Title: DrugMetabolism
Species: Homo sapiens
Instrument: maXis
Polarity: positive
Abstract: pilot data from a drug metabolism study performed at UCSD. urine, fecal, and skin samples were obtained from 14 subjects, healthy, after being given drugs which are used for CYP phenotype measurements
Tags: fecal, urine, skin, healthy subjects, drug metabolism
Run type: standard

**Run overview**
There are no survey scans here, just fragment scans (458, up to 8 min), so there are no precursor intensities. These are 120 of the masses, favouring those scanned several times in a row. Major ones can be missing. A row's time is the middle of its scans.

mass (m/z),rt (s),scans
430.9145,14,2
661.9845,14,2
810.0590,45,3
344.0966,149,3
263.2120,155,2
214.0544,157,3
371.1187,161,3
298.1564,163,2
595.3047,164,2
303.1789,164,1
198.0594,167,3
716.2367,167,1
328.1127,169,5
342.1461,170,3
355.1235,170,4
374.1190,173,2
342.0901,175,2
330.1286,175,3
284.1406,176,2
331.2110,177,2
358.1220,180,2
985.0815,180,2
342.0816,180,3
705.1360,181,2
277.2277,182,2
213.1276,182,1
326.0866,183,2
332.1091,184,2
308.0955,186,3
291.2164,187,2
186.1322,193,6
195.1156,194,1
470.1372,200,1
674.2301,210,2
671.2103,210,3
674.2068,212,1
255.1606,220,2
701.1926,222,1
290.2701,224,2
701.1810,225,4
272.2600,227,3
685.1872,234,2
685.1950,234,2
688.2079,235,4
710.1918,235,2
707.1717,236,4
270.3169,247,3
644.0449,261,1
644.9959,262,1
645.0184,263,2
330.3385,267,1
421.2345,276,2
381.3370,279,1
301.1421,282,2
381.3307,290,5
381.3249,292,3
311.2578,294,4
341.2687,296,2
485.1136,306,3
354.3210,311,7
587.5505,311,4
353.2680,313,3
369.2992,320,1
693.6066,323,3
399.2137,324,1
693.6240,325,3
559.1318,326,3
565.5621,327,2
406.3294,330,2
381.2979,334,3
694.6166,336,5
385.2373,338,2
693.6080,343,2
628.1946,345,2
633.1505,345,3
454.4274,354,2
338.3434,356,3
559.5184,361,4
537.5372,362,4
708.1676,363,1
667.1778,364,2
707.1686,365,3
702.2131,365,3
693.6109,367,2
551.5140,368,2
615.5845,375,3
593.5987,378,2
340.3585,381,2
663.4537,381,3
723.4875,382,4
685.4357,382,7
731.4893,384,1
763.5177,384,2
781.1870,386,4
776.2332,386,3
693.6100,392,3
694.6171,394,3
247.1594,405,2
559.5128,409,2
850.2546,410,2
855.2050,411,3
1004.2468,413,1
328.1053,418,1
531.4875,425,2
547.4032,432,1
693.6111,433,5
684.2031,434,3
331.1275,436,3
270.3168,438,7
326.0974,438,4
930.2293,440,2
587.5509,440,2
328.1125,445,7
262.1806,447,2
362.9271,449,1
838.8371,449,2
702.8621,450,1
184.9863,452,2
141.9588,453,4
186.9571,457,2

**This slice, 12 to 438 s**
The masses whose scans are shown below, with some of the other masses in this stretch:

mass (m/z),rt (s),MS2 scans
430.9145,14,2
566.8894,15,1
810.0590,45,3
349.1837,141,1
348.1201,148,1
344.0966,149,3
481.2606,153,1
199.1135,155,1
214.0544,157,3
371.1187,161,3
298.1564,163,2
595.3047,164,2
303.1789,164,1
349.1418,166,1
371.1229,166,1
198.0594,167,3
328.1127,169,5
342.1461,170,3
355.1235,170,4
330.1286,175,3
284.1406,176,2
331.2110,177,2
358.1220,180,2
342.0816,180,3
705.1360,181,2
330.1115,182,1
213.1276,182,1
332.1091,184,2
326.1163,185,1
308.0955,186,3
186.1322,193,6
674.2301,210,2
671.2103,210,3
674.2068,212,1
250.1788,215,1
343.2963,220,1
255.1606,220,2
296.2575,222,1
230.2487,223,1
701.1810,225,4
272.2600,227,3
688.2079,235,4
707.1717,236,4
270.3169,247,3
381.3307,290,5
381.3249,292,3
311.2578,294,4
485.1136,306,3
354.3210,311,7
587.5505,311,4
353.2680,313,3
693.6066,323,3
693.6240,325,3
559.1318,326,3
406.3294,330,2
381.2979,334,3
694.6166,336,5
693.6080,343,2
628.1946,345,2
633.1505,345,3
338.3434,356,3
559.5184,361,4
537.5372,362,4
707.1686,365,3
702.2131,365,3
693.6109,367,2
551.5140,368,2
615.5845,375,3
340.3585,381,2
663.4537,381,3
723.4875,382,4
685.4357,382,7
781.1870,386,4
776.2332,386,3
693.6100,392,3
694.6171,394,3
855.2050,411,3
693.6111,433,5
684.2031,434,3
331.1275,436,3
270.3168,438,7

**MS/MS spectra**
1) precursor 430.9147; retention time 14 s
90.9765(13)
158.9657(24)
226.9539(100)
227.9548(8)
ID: Reads as salt cluster ion. Estimated probability 0.80.

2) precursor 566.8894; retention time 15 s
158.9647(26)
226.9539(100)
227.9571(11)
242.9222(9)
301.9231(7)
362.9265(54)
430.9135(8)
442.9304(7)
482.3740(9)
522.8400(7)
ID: Reads as salt cluster ion. Estimated probability 0.80.

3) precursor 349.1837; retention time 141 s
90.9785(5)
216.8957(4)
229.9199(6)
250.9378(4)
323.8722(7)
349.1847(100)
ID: Ion formula probably C14H30NaO8+. Another ion of the same compound would help confirm this.

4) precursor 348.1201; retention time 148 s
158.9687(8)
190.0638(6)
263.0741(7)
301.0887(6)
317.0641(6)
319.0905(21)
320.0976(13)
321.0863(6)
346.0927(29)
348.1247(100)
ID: Ion formula probably C21H18NO4+. A better scan would help confirm this.

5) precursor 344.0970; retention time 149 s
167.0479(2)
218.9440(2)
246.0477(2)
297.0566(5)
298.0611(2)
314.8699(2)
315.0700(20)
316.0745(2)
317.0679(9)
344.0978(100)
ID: [M+H]+ of C18H15ClFN3O; best candidate, uncertain: Cc1ncc(CN)n1-c1ccc(Cl)cc1C(=O)c1ccccc1F. A better scan would help confirm this. Estimated probability 0.52.
Structure candidates for C18H15ClFN3O [M+H]+, most likely first:
- Cc1ncc(CN)n1-c1ccc(Cl)cc1C(=O)c1ccccc1F: 0.52
- none of these: 0.48
Assigned peaks:
- m/z 167.0479 C12H7O+
- m/z 246.0477 C14H10ClFN+ (C4H6N2O lost)
- m/z 297.0566 C17H11ClFN2+ (CH5NO lost)
- m/z 315.0700 C17H13ClFN2O+ (CH3N lost)
- m/z 344.0978 C18H16ClFN3O+ precursor

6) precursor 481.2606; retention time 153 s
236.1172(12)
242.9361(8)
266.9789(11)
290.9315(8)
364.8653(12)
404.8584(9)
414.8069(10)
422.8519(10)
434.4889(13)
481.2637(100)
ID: The ion is C20H42NaO11+. Another ion of the same compound would help confirm this.

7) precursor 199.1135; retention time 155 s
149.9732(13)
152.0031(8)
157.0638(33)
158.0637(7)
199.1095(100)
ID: Ion formula probably C14H15O+. Possibly formed in the source. Estimated probability 0.68.
Assigned peaks:
- m/z 157.0638 C11H9O+ (C3H6 lost)
- m/z 199.1095 C14H15O+ precursor

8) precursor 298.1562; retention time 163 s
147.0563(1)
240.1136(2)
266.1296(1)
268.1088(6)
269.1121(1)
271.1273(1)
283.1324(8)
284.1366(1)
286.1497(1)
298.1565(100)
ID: Ion formula probably C17H20N3O2+. A better scan would help confirm this. Estimated probability 0.73.
Assigned peaks:
- m/z 147.0563 C8H7N2O+
- m/z 266.1296 C16H16N3O+ (CH4O lost)
- m/z 268.1088 C15H14N3O2+ (C2H6 lost)
- m/z 298.1565 C17H20N3O2+ precursor

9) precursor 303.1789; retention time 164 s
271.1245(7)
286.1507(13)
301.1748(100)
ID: Ion formula probably C15H27O6+. A better scan would help confirm this. Much of the strong signal is not assigned to this ion.

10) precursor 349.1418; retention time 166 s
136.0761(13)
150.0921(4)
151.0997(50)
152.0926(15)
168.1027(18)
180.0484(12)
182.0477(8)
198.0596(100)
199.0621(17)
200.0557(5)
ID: Ion formula probably C20H22NaO4+. Another ion of the same compound would help confirm this. Much of the strong signal is not assigned to this ion.

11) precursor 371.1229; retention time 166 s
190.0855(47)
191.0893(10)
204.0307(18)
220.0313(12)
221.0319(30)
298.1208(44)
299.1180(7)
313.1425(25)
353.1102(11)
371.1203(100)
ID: Candidate ion formulas, none certain: C20H20FN2O2S+ 0.15. Neutral losses: H2O to 353.1102.

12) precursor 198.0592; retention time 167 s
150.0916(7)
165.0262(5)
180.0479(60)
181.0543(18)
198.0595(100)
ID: Ion C9H12NO2S+, likely [M+H]+ of C9H11NO2S; structure open. Estimated probability 0.84.
Assigned peaks:
- m/z 150.0916 C9H12NO+ (OS lost)
- m/z 180.0479 C9H10NOS+ (H2O lost)
- m/z 198.0595 C9H12NO2S+ precursor

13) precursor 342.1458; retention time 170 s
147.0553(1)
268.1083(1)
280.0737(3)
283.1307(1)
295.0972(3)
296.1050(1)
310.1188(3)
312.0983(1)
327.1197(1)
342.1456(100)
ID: Ion formula probably C18H20N3O4+. Estimated probability 0.65.
Assigned peaks:
- m/z 147.0553 C8H7N2O+
- m/z 268.1083 C15H14N3O2+ (C3H6O2 lost)
- m/z 310.1188 C17H16N3O3+ (CH4O lost)
- m/z 312.0983 C16H14N3O4+ (C2H6 lost)
- m/z 342.1456 C18H20N3O4+ precursor

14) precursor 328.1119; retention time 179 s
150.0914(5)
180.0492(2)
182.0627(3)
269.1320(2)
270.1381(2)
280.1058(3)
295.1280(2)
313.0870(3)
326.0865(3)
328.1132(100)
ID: [M+H]+ of C17H17N3O2S; best candidate, uncertain: COc1c(C)cnc(CSc2nc(O)c3ccccc3n2)c1C.

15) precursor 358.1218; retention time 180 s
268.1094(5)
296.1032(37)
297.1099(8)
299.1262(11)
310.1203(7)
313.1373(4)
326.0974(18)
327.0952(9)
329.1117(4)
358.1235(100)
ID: Candidate ion formulas, none certain: C18H20N3O3S+ 0.58. Top candidate: [M+H]+ of C18H19N3O3S.

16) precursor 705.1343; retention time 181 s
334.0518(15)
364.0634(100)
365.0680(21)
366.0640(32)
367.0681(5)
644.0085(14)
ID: [2M+Na]+ of C18H13ClFN3O, probably alpha-Hydroxymidazolam, OCc1ncc2n1-c1ccc(Cl)cc1C(c1ccccc1F)=NC2. Estimated probability 0.85. Class: Benzodiazepines. Another ion of the same compound would help confirm this.

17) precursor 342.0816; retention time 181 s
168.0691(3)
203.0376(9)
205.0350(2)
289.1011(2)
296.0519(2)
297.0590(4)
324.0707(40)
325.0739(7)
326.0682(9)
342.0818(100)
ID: Elutes with scan 16, and the two masses fit one molecule, C18H13ClFN3O, as [2M+Na]+ there and [M+H]+ here. Putatively alpha-Hydroxymidazolam (C18H13ClFN3O, [M+H]+): OCc1ncc2n1-c1ccc(Cl)cc1C(c1ccccc1F)=NC2 A positional isomer or stereoisomer could give the same spectrum.
Assigned peaks:
- m/z 297.0590 C17H11ClFN2+ (CH3NO lost)
- m/z 324.0707 C18H12ClFN3+ (H2O lost)
- m/z 342.0818 C18H14ClFN3O+ precursor

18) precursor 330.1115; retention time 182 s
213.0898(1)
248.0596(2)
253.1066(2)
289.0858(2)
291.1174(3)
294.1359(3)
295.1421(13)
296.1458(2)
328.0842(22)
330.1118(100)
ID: Ion C16H17ClN5O+, likely [M+H]+ of C16H16ClN5O; structure open.

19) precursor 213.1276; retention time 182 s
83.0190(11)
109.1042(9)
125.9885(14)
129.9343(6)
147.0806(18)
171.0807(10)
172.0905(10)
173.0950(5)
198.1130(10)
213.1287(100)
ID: Ion formula probably C15H17O+.

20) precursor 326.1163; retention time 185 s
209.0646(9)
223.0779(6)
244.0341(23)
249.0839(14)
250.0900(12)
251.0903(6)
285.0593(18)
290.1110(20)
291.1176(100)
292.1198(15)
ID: Candidate ion formulas, none certain: C15H18F2N3OS+ 0.55. Top candidate: [M+H]+ of C15H17F2N3OS. If C15H18F2N3OS+: assigned ions: 251.0903 C14H16FOS+, 244.0341 C9H8F2N3OS+.

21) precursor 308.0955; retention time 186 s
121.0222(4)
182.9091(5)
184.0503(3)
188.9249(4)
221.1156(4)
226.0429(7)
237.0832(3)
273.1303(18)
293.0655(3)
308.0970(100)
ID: Ion formula probably C18H15ClN3+.

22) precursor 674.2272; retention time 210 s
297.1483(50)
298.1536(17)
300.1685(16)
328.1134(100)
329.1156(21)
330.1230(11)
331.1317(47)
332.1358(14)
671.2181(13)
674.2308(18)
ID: Candidate ion formulas, none certain: C29H40NO17+ 0.46.

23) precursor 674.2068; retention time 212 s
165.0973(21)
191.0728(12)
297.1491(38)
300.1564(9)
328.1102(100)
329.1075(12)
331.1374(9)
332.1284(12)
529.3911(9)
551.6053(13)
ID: Candidate ion formulas, none certain: C32H36NO15+ 0.22.

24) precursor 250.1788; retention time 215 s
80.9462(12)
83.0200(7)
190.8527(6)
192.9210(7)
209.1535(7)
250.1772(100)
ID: Ion formula probably C15H24NO2+. A better scan would help confirm this.

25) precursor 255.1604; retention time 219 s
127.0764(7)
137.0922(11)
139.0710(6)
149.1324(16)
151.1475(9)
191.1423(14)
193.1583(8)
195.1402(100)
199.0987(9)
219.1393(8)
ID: The ion is C14H23O4+. A better scan would help confirm this. Much of the strong signal is not assigned to this ion.

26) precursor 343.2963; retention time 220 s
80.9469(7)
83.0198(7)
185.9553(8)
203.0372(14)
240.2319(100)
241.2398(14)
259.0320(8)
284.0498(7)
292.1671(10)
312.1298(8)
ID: Ion formula probably C19H39N2O3+. Estimated probability 0.74. Class: Carboxylic acids and derivatives.
Assigned peaks:
- m/z 240.2319 C15H30NO+

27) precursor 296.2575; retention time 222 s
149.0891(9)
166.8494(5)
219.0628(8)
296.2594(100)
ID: Ion formula probably C18H34NO2+.

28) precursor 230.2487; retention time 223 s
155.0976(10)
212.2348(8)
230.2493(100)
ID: Ion formula probably C14H32NO+. A better scan would help confirm this.

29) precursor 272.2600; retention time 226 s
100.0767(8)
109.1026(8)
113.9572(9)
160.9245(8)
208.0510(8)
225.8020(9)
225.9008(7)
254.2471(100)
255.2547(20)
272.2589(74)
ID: The ion is C16H34NO2+. A better scan would help confirm this. Estimated probability 0.96.
Assigned peaks:
- m/z 100.0767 C5H10NO+
- m/z 254.2471 C16H32NO+ (H2O lost)
- m/z 272.2589 C16H34NO2+ precursor

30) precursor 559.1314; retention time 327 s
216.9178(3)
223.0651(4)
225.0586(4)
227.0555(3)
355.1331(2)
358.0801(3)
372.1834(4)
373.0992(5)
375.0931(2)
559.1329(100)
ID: No confident match or formula.

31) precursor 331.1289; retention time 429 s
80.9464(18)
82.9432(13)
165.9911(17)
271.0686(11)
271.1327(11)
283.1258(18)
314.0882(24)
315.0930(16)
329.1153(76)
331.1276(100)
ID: Candidate ion formulas, none certain: C17H19N2O5+ 0.30. Neutral losses: CH4S to 283.1258.

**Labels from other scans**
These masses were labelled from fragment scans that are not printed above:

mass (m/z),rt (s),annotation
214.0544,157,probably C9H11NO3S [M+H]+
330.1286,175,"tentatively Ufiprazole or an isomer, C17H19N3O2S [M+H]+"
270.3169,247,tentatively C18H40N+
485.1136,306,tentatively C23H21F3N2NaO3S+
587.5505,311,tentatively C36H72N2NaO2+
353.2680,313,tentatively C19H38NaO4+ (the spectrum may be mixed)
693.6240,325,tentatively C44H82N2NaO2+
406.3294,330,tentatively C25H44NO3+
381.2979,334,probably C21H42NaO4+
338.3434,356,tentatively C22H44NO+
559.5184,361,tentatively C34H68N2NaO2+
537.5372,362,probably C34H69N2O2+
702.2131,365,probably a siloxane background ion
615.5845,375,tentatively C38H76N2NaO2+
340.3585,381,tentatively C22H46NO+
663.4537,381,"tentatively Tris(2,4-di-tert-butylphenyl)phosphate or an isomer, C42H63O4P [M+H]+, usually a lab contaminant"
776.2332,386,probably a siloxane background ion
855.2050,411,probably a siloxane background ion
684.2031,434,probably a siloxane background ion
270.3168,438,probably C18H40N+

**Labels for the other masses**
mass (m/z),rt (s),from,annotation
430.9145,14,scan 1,probably a salt cluster ion
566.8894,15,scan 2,probably a salt cluster ion
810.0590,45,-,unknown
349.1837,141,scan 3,tentatively C14H30NaO8+
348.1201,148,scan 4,tentatively C21H18NO4+
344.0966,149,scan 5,"tentatively Cc1ncc(CN)n1-c1ccc(Cl)cc1C(=O)c1ccccc1F, C18H15ClFN3O [M+H]+"
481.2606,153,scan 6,probably C20H42NaO11+
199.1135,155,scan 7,tentatively C14H15O+
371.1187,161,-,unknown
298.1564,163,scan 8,tentatively C17H20N3O2+
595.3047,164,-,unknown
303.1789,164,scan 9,tentatively C15H27O6+ (the spectrum may be mixed)
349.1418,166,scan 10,tentatively C20H22NaO4+ (the spectrum may be mixed)
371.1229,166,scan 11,unknown
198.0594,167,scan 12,probably C9H11NO2S [M+H]+
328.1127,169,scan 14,"tentatively COc1c(C)cnc(CSc2nc(O)c3ccccc3n2)c1C, C17H17N3O2S [M+H]+"
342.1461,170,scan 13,tentatively C18H20N3O4+
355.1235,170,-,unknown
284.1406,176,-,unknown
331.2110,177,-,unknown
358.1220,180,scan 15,unknown
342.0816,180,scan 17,"putatively alpha-Hydroxymidazolam, C18H13ClFN3O [M+H]+"
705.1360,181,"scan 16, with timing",probably [2M+Na]+ of the molecule that gives 342.0816 (putatively alpha-Hydroxymidazolam)
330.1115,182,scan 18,probably C16H16ClN5O [M+H]+
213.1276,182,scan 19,tentatively C15H17O+
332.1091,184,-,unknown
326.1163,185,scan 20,unknown
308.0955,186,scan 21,tentatively C18H15ClN3+
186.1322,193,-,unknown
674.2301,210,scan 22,unknown
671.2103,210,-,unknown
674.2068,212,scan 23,unknown
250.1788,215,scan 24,tentatively C15H24NO2+
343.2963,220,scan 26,tentatively C19H39N2O3+
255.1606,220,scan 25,probably C14H23O4+ (the spectrum may be mixed)
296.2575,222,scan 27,tentatively C18H34NO2+
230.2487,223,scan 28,tentatively C14H32NO+
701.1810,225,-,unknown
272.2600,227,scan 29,probably C16H34NO2+
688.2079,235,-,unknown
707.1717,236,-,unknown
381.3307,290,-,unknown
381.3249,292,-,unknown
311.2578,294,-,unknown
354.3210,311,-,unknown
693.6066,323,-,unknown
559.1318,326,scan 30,unknown
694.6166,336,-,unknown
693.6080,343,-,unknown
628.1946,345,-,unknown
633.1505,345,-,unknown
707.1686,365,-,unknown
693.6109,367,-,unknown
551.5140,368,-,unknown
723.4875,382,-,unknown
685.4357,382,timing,"probably [M+Na]+ of the molecule that gives 663.4537 (tentatively Tris(2,4-di-tert-butylphenyl)phosphate or an isomer), usually a lab contaminant"
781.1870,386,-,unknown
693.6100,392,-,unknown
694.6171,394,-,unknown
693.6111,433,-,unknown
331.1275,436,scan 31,unknown

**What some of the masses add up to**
- At 180 s, 2 masses probably come from one molecule, putatively alpha-Hydroxymidazolam (C18H13ClFN3O): 342.0816 [M+H]+ and 705.1360 [2M+Na]+.
- At 381 s, 2 masses probably come from one molecule, tentatively Tris(2,4-di-tert-butylphenyl)phosphate or an isomer (C42H63O4P), usually a lab contaminant: 663.4537 [M+H]+ and 685.4357 [M+Na]+.